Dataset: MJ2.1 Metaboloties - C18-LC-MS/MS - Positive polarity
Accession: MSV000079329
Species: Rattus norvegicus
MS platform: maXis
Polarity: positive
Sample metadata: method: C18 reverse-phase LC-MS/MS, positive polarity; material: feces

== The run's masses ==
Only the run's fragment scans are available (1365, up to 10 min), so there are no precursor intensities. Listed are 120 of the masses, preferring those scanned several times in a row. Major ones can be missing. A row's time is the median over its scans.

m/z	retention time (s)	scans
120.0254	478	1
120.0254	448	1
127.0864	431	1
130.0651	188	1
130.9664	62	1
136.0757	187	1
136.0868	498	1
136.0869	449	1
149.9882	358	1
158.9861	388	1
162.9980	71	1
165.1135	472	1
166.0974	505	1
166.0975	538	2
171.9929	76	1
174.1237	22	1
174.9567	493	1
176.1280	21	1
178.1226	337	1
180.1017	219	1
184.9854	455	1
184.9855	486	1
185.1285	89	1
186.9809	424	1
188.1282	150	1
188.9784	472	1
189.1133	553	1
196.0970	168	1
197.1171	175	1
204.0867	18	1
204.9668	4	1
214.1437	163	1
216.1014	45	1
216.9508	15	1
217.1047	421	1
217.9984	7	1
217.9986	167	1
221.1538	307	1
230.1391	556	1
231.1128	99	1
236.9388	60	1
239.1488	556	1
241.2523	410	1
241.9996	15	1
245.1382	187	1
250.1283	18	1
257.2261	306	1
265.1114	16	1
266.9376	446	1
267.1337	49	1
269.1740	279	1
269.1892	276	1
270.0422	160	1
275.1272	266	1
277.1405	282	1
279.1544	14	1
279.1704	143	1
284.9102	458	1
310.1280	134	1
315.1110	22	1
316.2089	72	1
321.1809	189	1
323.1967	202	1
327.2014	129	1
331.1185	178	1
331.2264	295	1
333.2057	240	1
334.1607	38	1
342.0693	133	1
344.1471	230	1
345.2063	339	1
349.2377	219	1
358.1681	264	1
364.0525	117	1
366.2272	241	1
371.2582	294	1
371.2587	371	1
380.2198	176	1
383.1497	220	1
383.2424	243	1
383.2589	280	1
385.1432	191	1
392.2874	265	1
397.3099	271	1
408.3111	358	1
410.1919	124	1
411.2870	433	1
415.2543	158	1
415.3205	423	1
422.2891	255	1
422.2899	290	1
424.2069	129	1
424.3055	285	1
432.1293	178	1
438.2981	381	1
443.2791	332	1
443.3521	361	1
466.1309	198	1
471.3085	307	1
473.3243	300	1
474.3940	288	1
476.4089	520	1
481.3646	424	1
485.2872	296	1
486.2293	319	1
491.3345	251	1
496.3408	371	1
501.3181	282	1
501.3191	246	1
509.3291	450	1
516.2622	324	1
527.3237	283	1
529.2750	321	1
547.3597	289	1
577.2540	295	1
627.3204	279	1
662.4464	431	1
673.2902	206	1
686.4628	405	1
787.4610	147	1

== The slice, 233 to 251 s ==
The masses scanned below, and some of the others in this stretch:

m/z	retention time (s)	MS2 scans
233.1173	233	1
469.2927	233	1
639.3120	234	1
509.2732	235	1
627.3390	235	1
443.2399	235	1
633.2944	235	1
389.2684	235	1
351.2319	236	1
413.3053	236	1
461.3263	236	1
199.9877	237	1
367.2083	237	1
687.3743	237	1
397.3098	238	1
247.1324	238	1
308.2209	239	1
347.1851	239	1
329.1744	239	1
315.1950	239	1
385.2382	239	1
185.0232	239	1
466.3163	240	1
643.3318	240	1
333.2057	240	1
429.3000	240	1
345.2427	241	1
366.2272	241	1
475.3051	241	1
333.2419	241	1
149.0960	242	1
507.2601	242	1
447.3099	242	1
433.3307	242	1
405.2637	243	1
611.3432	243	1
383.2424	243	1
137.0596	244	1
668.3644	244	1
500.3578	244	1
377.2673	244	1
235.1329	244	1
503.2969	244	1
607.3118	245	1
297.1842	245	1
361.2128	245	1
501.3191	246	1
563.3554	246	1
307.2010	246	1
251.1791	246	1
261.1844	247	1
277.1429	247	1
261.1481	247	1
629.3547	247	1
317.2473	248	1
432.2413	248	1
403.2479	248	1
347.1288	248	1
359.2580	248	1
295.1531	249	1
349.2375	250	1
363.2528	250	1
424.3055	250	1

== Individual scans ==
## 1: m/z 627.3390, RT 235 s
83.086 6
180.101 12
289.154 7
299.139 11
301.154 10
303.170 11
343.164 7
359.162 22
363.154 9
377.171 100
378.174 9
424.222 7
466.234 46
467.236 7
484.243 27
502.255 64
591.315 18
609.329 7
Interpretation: Ion formula probably C33H47N4O8+.
Fragment ions: m/z 83.086 C6H11+ | m/z 180.101 C10H14NO2+ | m/z 289.154 C16H21N2O3+ | m/z 299.139 C17H19N2O3+ | m/z 301.154 C17H21N2O3+ | m/z 303.170 C17H23N2O3+ | m/z 343.164 C19H23N2O4+ | m/z 359.162 C19H23N2O5+ | m/z 363.154 C18H23N2O6+ | m/z 377.171 C19H25N2O6+ | m/z 424.222 C24H30N3O4+ | m/z 466.234 C26H32N3O5+ | m/z 484.243 C26H34N3O6+ | m/z 502.255 C26H36N3O7+ | m/z 591.315 C33H43N4O6+ | m/z 609.329 C33H45N4O7+

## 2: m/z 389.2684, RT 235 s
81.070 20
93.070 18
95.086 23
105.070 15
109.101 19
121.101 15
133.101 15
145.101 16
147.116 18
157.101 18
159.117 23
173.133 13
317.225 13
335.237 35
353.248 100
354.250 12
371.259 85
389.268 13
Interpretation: Likely formula C24H40O6 ([M+H-2H2O]+, ion C24H37O4+). Class: Steroids and steroid derivatives.
Fragment ions: m/z 81.070 C6H9+ | m/z 93.070 C7H9+ | m/z 95.086 C7H11+ | m/z 105.070 C8H9+ | m/z 109.101 C8H13+ | m/z 121.101 C9H13+ | m/z 133.101 C10H13+ | m/z 145.101 C11H13+ | m/z 147.116 C11H15+ | m/z 157.101 C12H13+ | m/z 159.117 C12H15+ | m/z 173.133 C13H17+ | m/z 317.225 C24H29+ | m/z 335.237 C24H31O+ | m/z 353.248 C24H33O2+ | m/z 371.259 C24H35O3+ | m/z 389.268 precursor
Candidates, with the chance of each: 3beta,7alpha,12alpha-Trihydroxychol-5-en-24-oic Acid, CC(CCC(=O)O)C1CCC2C3C(O)C=C4CC(O)CCC4(C)C3CC(O)C12C as [M+H-H2O]+: 0.11 | CC(CCC(=O)O)C1CCC2C3C(O)C(O)C4CC(O)CCC4(C)C3CC(O)C12C as [M+H-2H2O]+: 0.05 | CC(CCC(=O)O)C1CCC2C3C(=O)C(O)C4CC(O)CCC4(C)C3CCC12C as [M+H-H2O]+: 0.04 | something else: 0.80

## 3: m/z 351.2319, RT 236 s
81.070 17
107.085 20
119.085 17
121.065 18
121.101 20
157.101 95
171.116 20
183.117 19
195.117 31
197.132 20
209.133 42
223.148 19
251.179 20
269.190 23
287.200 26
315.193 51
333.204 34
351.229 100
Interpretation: By mass alone: 171.116 C13H15+, 157.101 C12H13+, 121.101 C9H13+, 119.085 C9H11+, 107.085 C8H11+, 81.070 C6H9+.

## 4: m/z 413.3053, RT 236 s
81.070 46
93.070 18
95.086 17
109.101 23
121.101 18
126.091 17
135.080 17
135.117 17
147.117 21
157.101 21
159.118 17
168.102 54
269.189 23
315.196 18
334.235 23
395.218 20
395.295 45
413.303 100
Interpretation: Likely formula C27H40O3 ([M+H]+, ion C27H41O3+).
Fragment ions: m/z 81.070 C6H9+ | m/z 93.070 C7H9+ | m/z 95.086 C7H11+ | m/z 109.101 C8H13+ | m/z 121.101 C9H13+ | m/z 135.080 C9H11O+ | m/z 135.117 C10H15+ | m/z 147.117 C11H15+ | m/z 157.101 C12H13+ | m/z 159.118 C12H15+ | m/z 269.189 C19H25O+ | m/z 315.196 C20H27O3+ | m/z 395.295 C27H39O2+ | m/z 413.303 precursor
Candidates for C27H40O3 [M+H]+, with the chance of each: Calcipotriol, C=C1C(=CC=C2CCCC3(C)C2CCC3C(C)C=CC(O)C2CC2)CC(O)CC1O: 0.41 | C=C(CCC(C)C1CCC2C3=C(CC4CC421)C1(C)CCC(O)CC1C(=O)O3)C(C)C: 0.03 | CC(C)CC=CC1C(=O)OCC23CCC4C(CC=C5CC(O)CCC54C)C2CCC13 (in silico): 0.03 | something else: 0.53

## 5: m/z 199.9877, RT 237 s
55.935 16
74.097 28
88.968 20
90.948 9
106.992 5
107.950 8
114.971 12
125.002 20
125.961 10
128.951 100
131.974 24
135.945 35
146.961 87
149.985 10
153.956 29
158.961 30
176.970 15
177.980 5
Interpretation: Reads as inorganic or metal-containing ion.

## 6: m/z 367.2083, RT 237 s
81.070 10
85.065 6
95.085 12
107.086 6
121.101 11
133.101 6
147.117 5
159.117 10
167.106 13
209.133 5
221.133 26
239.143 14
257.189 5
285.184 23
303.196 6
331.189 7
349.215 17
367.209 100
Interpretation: Neutral losses: 2 H2O to 331.189. By mass alone: 159.117 C12H15+, 147.117 C11H15+, 133.101 C10H13+, 121.101 C9H13+, 107.086 C8H11+, 95.085 C7H11+, 85.065 C5H9O+, 81.070 C6H9+.

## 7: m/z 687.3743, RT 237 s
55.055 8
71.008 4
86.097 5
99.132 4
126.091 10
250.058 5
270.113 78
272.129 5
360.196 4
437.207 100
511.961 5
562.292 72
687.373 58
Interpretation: By mass alone: 86.097 C5H12N+, 55.055 C4H7+.

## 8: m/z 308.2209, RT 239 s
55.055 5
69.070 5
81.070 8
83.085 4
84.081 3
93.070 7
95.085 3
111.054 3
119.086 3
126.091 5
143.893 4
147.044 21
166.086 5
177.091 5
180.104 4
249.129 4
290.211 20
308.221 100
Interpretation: Ion formula probably C18H30NO3+.
Fragment ions: m/z 55.055 C4H7+ | m/z 69.070 C5H9+ | m/z 81.070 C6H9+ | m/z 83.085 C6H11+ | m/z 84.081 C5H10N+ | m/z 93.070 C7H9+ | m/z 95.085 C7H11+ | m/z 119.086 C9H11+ | m/z 126.091 C7H12NO+ | m/z 147.044 C9H7O2+ | m/z 166.086 C9H12NO2+ | m/z 177.091 C11H13O2+ | m/z 290.211 C18H28NO2+ | m/z 308.221 precursor
Candidates for C18H31NO4 [M+H-H2O]+, with the chance of each: 10-Nitrolinoleic acid, CCCCCC=CCC(=CCCCCCCCC(=O)O)[N+](=O)[O-]: 0.10 | something else: 0.90

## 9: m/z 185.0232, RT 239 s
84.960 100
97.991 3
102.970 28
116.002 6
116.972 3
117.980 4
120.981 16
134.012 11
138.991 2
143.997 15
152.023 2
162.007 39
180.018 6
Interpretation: Probably not a sample metabolite as such: calcium adduct ion, CaC5H9N2O3+.

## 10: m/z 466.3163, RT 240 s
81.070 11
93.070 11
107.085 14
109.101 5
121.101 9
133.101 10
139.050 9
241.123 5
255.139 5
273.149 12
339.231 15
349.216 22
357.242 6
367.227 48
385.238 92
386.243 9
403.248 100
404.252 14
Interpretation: Likely formula C26H40O6 ([M+NH4]+, ion C26H44NO6+).
Fragment ions: m/z 81.070 C6H9+ | m/z 93.070 C7H9+ | m/z 107.085 C8H11+ | m/z 109.101 C8H13+ | m/z 121.101 C9H13+ | m/z 133.101 C10H13+ | m/z 241.123 C16H17O2+ | m/z 255.139 C17H19O2+ | m/z 339.231 C23H31O2+ | m/z 349.216 C24H29O2+ | m/z 357.242 C23H33O3+ | m/z 367.227 C24H31O3+ | m/z 385.238 C24H33O4+ | m/z 403.248 C24H35O5+

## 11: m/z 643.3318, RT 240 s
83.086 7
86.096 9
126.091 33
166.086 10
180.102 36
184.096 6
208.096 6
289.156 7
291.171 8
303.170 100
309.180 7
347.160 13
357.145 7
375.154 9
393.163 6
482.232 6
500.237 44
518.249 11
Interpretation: Likely formula C33H46N4O9 ([M+H]+, ion C33H47N4O9+).
Fragment ions: m/z 83.086 C6H11+ | m/z 86.096 C5H12N+ | m/z 126.091 C7H12NO+ | m/z 166.086 C9H12NO2+ | m/z 180.102 C10H14NO2+ | m/z 184.096 C9H14NO3+ | m/z 289.156 C16H21N2O3+ | m/z 291.171 C16H23N2O3+ | m/z 303.170 C17H23N2O3+ | m/z 309.180 C16H25N2O4+ | m/z 347.160 C18H23N2O5+ | m/z 357.145 C19H21N2O5+ | m/z 375.154 C19H23N2O6+ | m/z 393.163 C14H25N4O9+ | m/z 482.232 C31H32NO4+ | m/z 500.237 C26H34N3O7+ | m/z 518.249 C26H36N3O8+

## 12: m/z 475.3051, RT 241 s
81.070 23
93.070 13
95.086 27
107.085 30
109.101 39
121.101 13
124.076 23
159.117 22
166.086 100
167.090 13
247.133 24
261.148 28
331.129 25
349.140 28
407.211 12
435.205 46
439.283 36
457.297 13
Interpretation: Composition C28H43O6+; not identified further.
Fragment ions: m/z 81.070 C6H9+ | m/z 93.070 C7H9+ | m/z 95.086 C7H11+ | m/z 107.085 C8H11+ | m/z 109.101 C8H13+ | m/z 121.101 C9H13+ | m/z 159.117 C12H15+ | m/z 247.133 C15H19O3+ | m/z 261.148 C16H21O3+ | m/z 439.283 C28H39O4+ | m/z 457.297 C28H41O5+

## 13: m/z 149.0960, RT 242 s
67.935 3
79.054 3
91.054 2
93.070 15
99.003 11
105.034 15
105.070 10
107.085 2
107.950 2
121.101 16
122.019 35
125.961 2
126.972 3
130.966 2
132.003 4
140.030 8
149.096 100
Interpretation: Composition C10H13O+; not identified further.

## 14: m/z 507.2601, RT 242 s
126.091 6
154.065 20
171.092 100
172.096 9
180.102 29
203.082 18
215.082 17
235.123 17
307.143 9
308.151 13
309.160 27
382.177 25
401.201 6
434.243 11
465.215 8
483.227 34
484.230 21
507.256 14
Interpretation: Ion formula probably C28H35N4O5+.
Fragment ions: m/z 126.091 C7H12NO+ | m/z 154.065 C11H8N+ | m/z 171.092 C11H11N2+ | m/z 180.102 C10H14NO2+ | m/z 203.082 C11H11N2O2+ | m/z 215.082 C12H11N2O2+ | m/z 235.123 C16H15N2+ | m/z 307.143 C19H19N2O2+ | m/z 308.151 C19H20N2O2+• | m/z 309.160 C19H21N2O2+ | m/z 382.177 C21H24N3O4+ | m/z 434.243 C26H32N3O3+ | m/z 465.215 C25H29N4O5+ | m/z 507.256 precursor

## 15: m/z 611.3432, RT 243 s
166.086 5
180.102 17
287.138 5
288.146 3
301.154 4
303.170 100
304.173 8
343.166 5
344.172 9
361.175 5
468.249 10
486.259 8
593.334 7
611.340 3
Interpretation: Likely formula C33H46N4O7 ([M+H]+, ion C33H47N4O7+). Class: Tetrapyrroles and derivatives.
Fragment ions: m/z 166.086 C9H12NO2+ | m/z 180.102 C10H14NO2+ | m/z 287.138 C16H19N2O3+ | m/z 303.170 C17H23N2O3+ | m/z 343.166 C19H23N2O4+ | m/z 344.172 C16H26NO7+ | m/z 361.175 C19H25N2O5+ | m/z 468.249 C26H34N3O5+ | m/z 486.259 C26H36N3O6+ | m/z 593.334 C33H45N4O6+ | m/z 611.340 precursor

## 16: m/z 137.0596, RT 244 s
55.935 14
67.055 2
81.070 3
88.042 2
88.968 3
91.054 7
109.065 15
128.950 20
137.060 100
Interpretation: Composition C8H9O2+; not identified further.

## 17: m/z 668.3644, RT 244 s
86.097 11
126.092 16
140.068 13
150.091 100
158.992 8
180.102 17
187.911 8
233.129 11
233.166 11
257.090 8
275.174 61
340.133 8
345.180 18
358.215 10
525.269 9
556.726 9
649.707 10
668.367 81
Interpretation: Ion formula probably C35H50N5O8+. This ion alone may not settle the call.
Fragment ions: m/z 86.097 C5H12N+ | m/z 126.092 C7H12NO+ | m/z 150.091 C9H12NO+ | m/z 158.992 C5H3O6+ | m/z 180.102 C10H14NO2+ | m/z 233.129 C13H17N2O2+ | m/z 233.166 C14H21N2O+ | m/z 340.133 C23H18NO2+ | m/z 525.269 C28H37N4O6+ | m/z 668.367 precursor

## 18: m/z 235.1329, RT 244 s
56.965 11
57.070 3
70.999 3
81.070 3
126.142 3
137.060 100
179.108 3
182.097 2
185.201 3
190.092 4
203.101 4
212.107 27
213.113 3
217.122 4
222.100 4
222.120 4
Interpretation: Composition C14H19O3+; not identified further.
Fragment ions: m/z 137.060 C8H9O2+

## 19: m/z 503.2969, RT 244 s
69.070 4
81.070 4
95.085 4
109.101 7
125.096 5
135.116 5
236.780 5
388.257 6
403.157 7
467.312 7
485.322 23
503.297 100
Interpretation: Ion formula probably C27H44NaO7+. This scan alone may not settle the call.

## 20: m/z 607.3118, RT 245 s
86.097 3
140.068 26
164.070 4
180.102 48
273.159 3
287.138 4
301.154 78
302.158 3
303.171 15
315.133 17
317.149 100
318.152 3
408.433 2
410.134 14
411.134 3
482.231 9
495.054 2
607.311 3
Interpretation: Likely formula C33H42N4O7 ([M+H]+, ion C33H43N4O7+). Class: Tetrapyrroles and derivatives.
Fragment ions: m/z 180.102 C10H14NO2+ | m/z 287.138 C16H19N2O3+ | m/z 301.154 C17H21N2O3+ | m/z 303.171 C17H23N2O3+ | m/z 315.133 C17H19N2O4+ | m/z 317.149 C17H21N2O4+ | m/z 410.134 C21H20N3O6+ | m/z 607.311 precursor

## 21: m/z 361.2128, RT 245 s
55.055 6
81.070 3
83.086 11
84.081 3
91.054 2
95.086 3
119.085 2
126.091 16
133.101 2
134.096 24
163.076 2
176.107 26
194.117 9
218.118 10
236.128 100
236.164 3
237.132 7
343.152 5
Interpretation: Ion formula probably C20H29N2O4+. This scan alone may not settle the call.
Fragment ions: m/z 55.055 C4H7+ | m/z 83.086 C6H11+ | m/z 126.091 C7H12NO+ | m/z 134.096 C9H12N+ | m/z 176.107 C11H14NO+ | m/z 194.117 C11H16NO2+ | m/z 218.118 C13H16NO2+ | m/z 236.128 C13H18NO3+

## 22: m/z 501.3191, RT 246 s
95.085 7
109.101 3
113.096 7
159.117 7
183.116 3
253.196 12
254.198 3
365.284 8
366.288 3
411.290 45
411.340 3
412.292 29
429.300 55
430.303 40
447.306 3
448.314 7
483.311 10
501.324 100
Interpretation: Neutral losses: H2O to 483.311. By mass alone: 159.117 C12H15+, 109.101 C8H13+, 95.085 C7H11+.

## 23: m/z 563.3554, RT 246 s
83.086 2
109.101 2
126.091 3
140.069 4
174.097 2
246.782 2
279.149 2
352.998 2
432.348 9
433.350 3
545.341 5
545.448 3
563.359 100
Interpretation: Ion formula probably C30H52NaO8+. This scan alone may not settle the call.

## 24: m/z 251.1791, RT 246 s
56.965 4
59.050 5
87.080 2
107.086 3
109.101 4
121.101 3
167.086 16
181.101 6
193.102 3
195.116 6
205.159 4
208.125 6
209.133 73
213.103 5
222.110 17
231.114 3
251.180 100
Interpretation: Composition C19H23+; not identified further.
Fragment ions: m/z 109.101 C8H13+ | m/z 121.101 C9H13+ | m/z 167.086 C13H11+ | m/z 181.101 C14H13+ | m/z 193.102 C15H13+ | m/z 195.116 C15H15+ | m/z 209.133 C16H17+ | m/z 251.180 precursor

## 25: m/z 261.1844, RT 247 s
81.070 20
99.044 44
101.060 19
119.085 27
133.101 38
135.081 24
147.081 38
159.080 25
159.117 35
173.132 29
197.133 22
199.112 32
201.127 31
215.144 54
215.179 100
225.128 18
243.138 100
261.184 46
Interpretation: Likely formula C17H24O2 ([M+H]+, ion C17H25O2+).
Fragment ions: m/z 81.070 C6H9+ | m/z 99.044 C5H7O2+ | m/z 101.060 C5H9O2+ | m/z 119.085 C9H11+ | m/z 133.101 C10H13+ | m/z 135.081 C9H11O+ | m/z 147.081 C10H11O+ | m/z 159.080 C11H11O+ | m/z 159.117 C12H15+ | m/z 173.132 C13H17+ | m/z 197.133 C15H17+ | m/z 199.112 C14H15O+ | m/z 201.127 C14H17O+ | m/z 215.144 C15H19O+ | m/z 215.179 C16H23+ | m/z 261.184 precursor

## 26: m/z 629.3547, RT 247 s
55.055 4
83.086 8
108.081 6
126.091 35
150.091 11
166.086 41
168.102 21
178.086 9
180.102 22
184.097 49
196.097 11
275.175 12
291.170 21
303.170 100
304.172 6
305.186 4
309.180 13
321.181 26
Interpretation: Ion formula probably C33H49N4O8+.
Fragment ions: m/z 55.055 C4H7+ | m/z 83.086 C6H11+ | m/z 108.081 C7H10N+ | m/z 126.091 C7H12NO+ | m/z 150.091 C9H12NO+ | m/z 166.086 C9H12NO2+ | m/z 168.102 C9H14NO2+ | m/z 178.086 C10H12NO2+ | m/z 180.102 C10H14NO2+ | m/z 184.097 C9H14NO3+ | m/z 196.097 C10H14NO3+ | m/z 275.175 C16H23N2O2+ | m/z 291.170 C16H23N2O3+ | m/z 303.170 C17H23N2O3+ | m/z 309.180 C16H25N2O4+ | m/z 321.181 C17H25N2O4+

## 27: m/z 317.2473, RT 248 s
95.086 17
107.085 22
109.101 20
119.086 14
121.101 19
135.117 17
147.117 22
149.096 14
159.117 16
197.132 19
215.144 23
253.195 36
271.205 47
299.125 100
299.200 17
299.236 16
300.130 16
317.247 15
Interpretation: Composition C21H33O2+; not identified further.
Fragment ions: m/z 95.086 C7H11+ | m/z 107.085 C8H11+ | m/z 109.101 C8H13+ | m/z 119.086 C9H11+ | m/z 121.101 C9H13+ | m/z 135.117 C10H15+ | m/z 147.117 C11H15+ | m/z 149.096 C10H13O+ | m/z 159.117 C12H15+ | m/z 215.144 C15H19O+ | m/z 253.195 C19H25+ | m/z 271.205 C19H27O+ | m/z 299.236 C21H31O+ | m/z 317.247 precursor

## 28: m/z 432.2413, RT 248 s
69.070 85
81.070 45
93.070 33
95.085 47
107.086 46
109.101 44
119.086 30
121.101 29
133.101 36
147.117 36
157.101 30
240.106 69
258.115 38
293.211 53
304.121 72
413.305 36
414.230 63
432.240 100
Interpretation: Ion formula probably C21H38NO6S+.
Fragment ions: m/z 69.070 C5H9+ | m/z 81.070 C6H9+ | m/z 93.070 C7H9+ | m/z 95.085 C7H11+ | m/z 107.086 C8H11+ | m/z 109.101 C8H13+ | m/z 119.086 C9H11+ | m/z 121.101 C9H13+ | m/z 133.101 C10H13+ | m/z 147.117 C11H15+ | m/z 157.101 C12H13+ | m/z 240.106 C12H18NO2S+ | m/z 258.115 C12H20NO3S+ | m/z 293.211 C18H29O3+ | m/z 304.121 C13H22NO5S+ | m/z 414.230 C21H36NO5S+ | m/z 432.240 precursor

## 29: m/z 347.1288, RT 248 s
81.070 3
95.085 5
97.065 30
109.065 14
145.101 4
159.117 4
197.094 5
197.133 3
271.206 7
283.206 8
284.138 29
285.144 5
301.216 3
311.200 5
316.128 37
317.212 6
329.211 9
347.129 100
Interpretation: By mass alone: 159.117 C12H15+, 145.101 C11H13+, 97.065 C6H9O+, 95.085 C7H11+, 81.070 C6H9+.

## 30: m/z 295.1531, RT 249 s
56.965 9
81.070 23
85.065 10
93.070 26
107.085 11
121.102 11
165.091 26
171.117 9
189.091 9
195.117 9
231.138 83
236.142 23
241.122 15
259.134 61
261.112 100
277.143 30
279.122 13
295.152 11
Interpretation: Likely formula C16H22O5 ([M+H]+, ion C16H23O5+).
Fragment ions: m/z 81.070 C6H9+ | m/z 85.065 C5H9O+ | m/z 93.070 C7H9+ | m/z 107.085 C8H11+ | m/z 121.102 C9H13+ | m/z 165.091 C10H13O2+ | m/z 171.117 C13H15+ | m/z 189.091 C12H13O2+ | m/z 195.117 C15H15+ | m/z 231.138 C15H19O2+ | m/z 241.122 C16H17O2+ | m/z 259.134 C16H19O3+ | m/z 261.112 C15H17O4+ | m/z 277.143 C16H21O4+ | m/z 279.122 C15H19O5+ | m/z 295.152 precursor

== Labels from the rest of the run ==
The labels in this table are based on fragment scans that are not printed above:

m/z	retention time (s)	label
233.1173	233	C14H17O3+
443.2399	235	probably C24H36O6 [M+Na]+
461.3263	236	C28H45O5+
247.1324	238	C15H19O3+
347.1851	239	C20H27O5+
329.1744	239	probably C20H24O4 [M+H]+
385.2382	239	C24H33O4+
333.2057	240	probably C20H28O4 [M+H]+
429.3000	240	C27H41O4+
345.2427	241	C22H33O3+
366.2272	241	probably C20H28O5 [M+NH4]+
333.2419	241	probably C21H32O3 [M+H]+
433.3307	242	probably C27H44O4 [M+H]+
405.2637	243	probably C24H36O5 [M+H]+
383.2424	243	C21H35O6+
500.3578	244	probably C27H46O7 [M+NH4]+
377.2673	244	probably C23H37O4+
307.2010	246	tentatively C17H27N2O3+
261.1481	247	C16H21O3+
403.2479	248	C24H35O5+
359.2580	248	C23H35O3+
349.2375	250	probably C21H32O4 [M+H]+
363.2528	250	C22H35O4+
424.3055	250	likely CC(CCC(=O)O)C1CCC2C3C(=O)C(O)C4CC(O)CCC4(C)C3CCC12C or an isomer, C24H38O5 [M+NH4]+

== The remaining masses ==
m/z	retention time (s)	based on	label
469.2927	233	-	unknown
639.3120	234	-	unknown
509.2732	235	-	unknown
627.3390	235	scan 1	tentatively C33H47N4O8+
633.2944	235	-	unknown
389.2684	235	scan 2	probably C24H40O6 [M+H-2H2O]+
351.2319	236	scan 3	unknown
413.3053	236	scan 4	probably C27H40O3 [M+H]+
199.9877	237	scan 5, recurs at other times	probably an inorganic or metal-containing ion (perhaps background, or a peak's tail)
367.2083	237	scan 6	unknown
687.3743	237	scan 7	unknown
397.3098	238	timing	probably [M+H-2H2O]+ of the molecule that gives 433.3307 (C27H44O4)
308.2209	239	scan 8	tentatively C18H30NO3+
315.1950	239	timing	probably [M+H-H2O]+ of the molecule that gives 333.2057 (C20H28O4)
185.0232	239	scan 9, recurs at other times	probably a calcium adduct ion (perhaps background, or a peak's tail)
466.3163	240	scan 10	probably C26H40O6 [M+NH4]+
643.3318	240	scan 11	probably C33H46N4O9 [M+H]+
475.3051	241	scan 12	C28H43O6+
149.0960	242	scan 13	probably C10H13O+
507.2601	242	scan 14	tentatively C28H35N4O5+
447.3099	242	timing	probably [M+H-2H2O]+ of the molecule that gives 500.3578 (C27H46O7)
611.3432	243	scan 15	probably C33H46N4O7 [M+H]+
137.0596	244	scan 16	probably C8H9O2+
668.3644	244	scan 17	tentatively C35H50N5O8+
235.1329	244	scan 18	C14H19O3+
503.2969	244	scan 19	tentatively C27H44NaO7+
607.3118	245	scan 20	probably C33H42N4O7 [M+H]+
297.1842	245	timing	probably [M+H-2H2O]+ of the molecule that gives 333.2057 (C20H28O4)
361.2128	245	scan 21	tentatively C20H29N2O4+
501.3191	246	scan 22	unknown
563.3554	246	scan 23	tentatively C30H52NaO8+
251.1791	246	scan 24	C19H23+
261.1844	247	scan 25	probably C17H24O2 [M+H]+
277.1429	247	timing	probably [M+H-H2O]+ of the molecule that gives 295.1531 (C16H22O5)
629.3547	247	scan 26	tentatively C33H49N4O8+
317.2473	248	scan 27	C21H33O2+
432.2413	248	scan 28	tentatively C21H38NO6S+
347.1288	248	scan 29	unknown
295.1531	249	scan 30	probably C16H22O5 [M+H]+

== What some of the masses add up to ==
- At 240 s, 3 masses probably come from one molecule, C20H28O4: 333.2057 [M+H]+, 315.1950 [M+H-H2O]+ and 297.1842 [M+H-2H2O]+.
- At 242 s, 2 masses probably come from one molecule, C27H44O4: 433.3307 [M+H]+ and 397.3098 [M+H-2H2O]+.
- At 244 s, 2 masses probably come from one molecule, C27H46O7: 500.3578 [M+NH4]+ and 447.3099 [M+H-2H2O]+.
- At 249 s, 2 masses probably come from one molecule, C16H22O5: 295.1531 [M+H]+ and 277.1429 [M+H-H2O]+.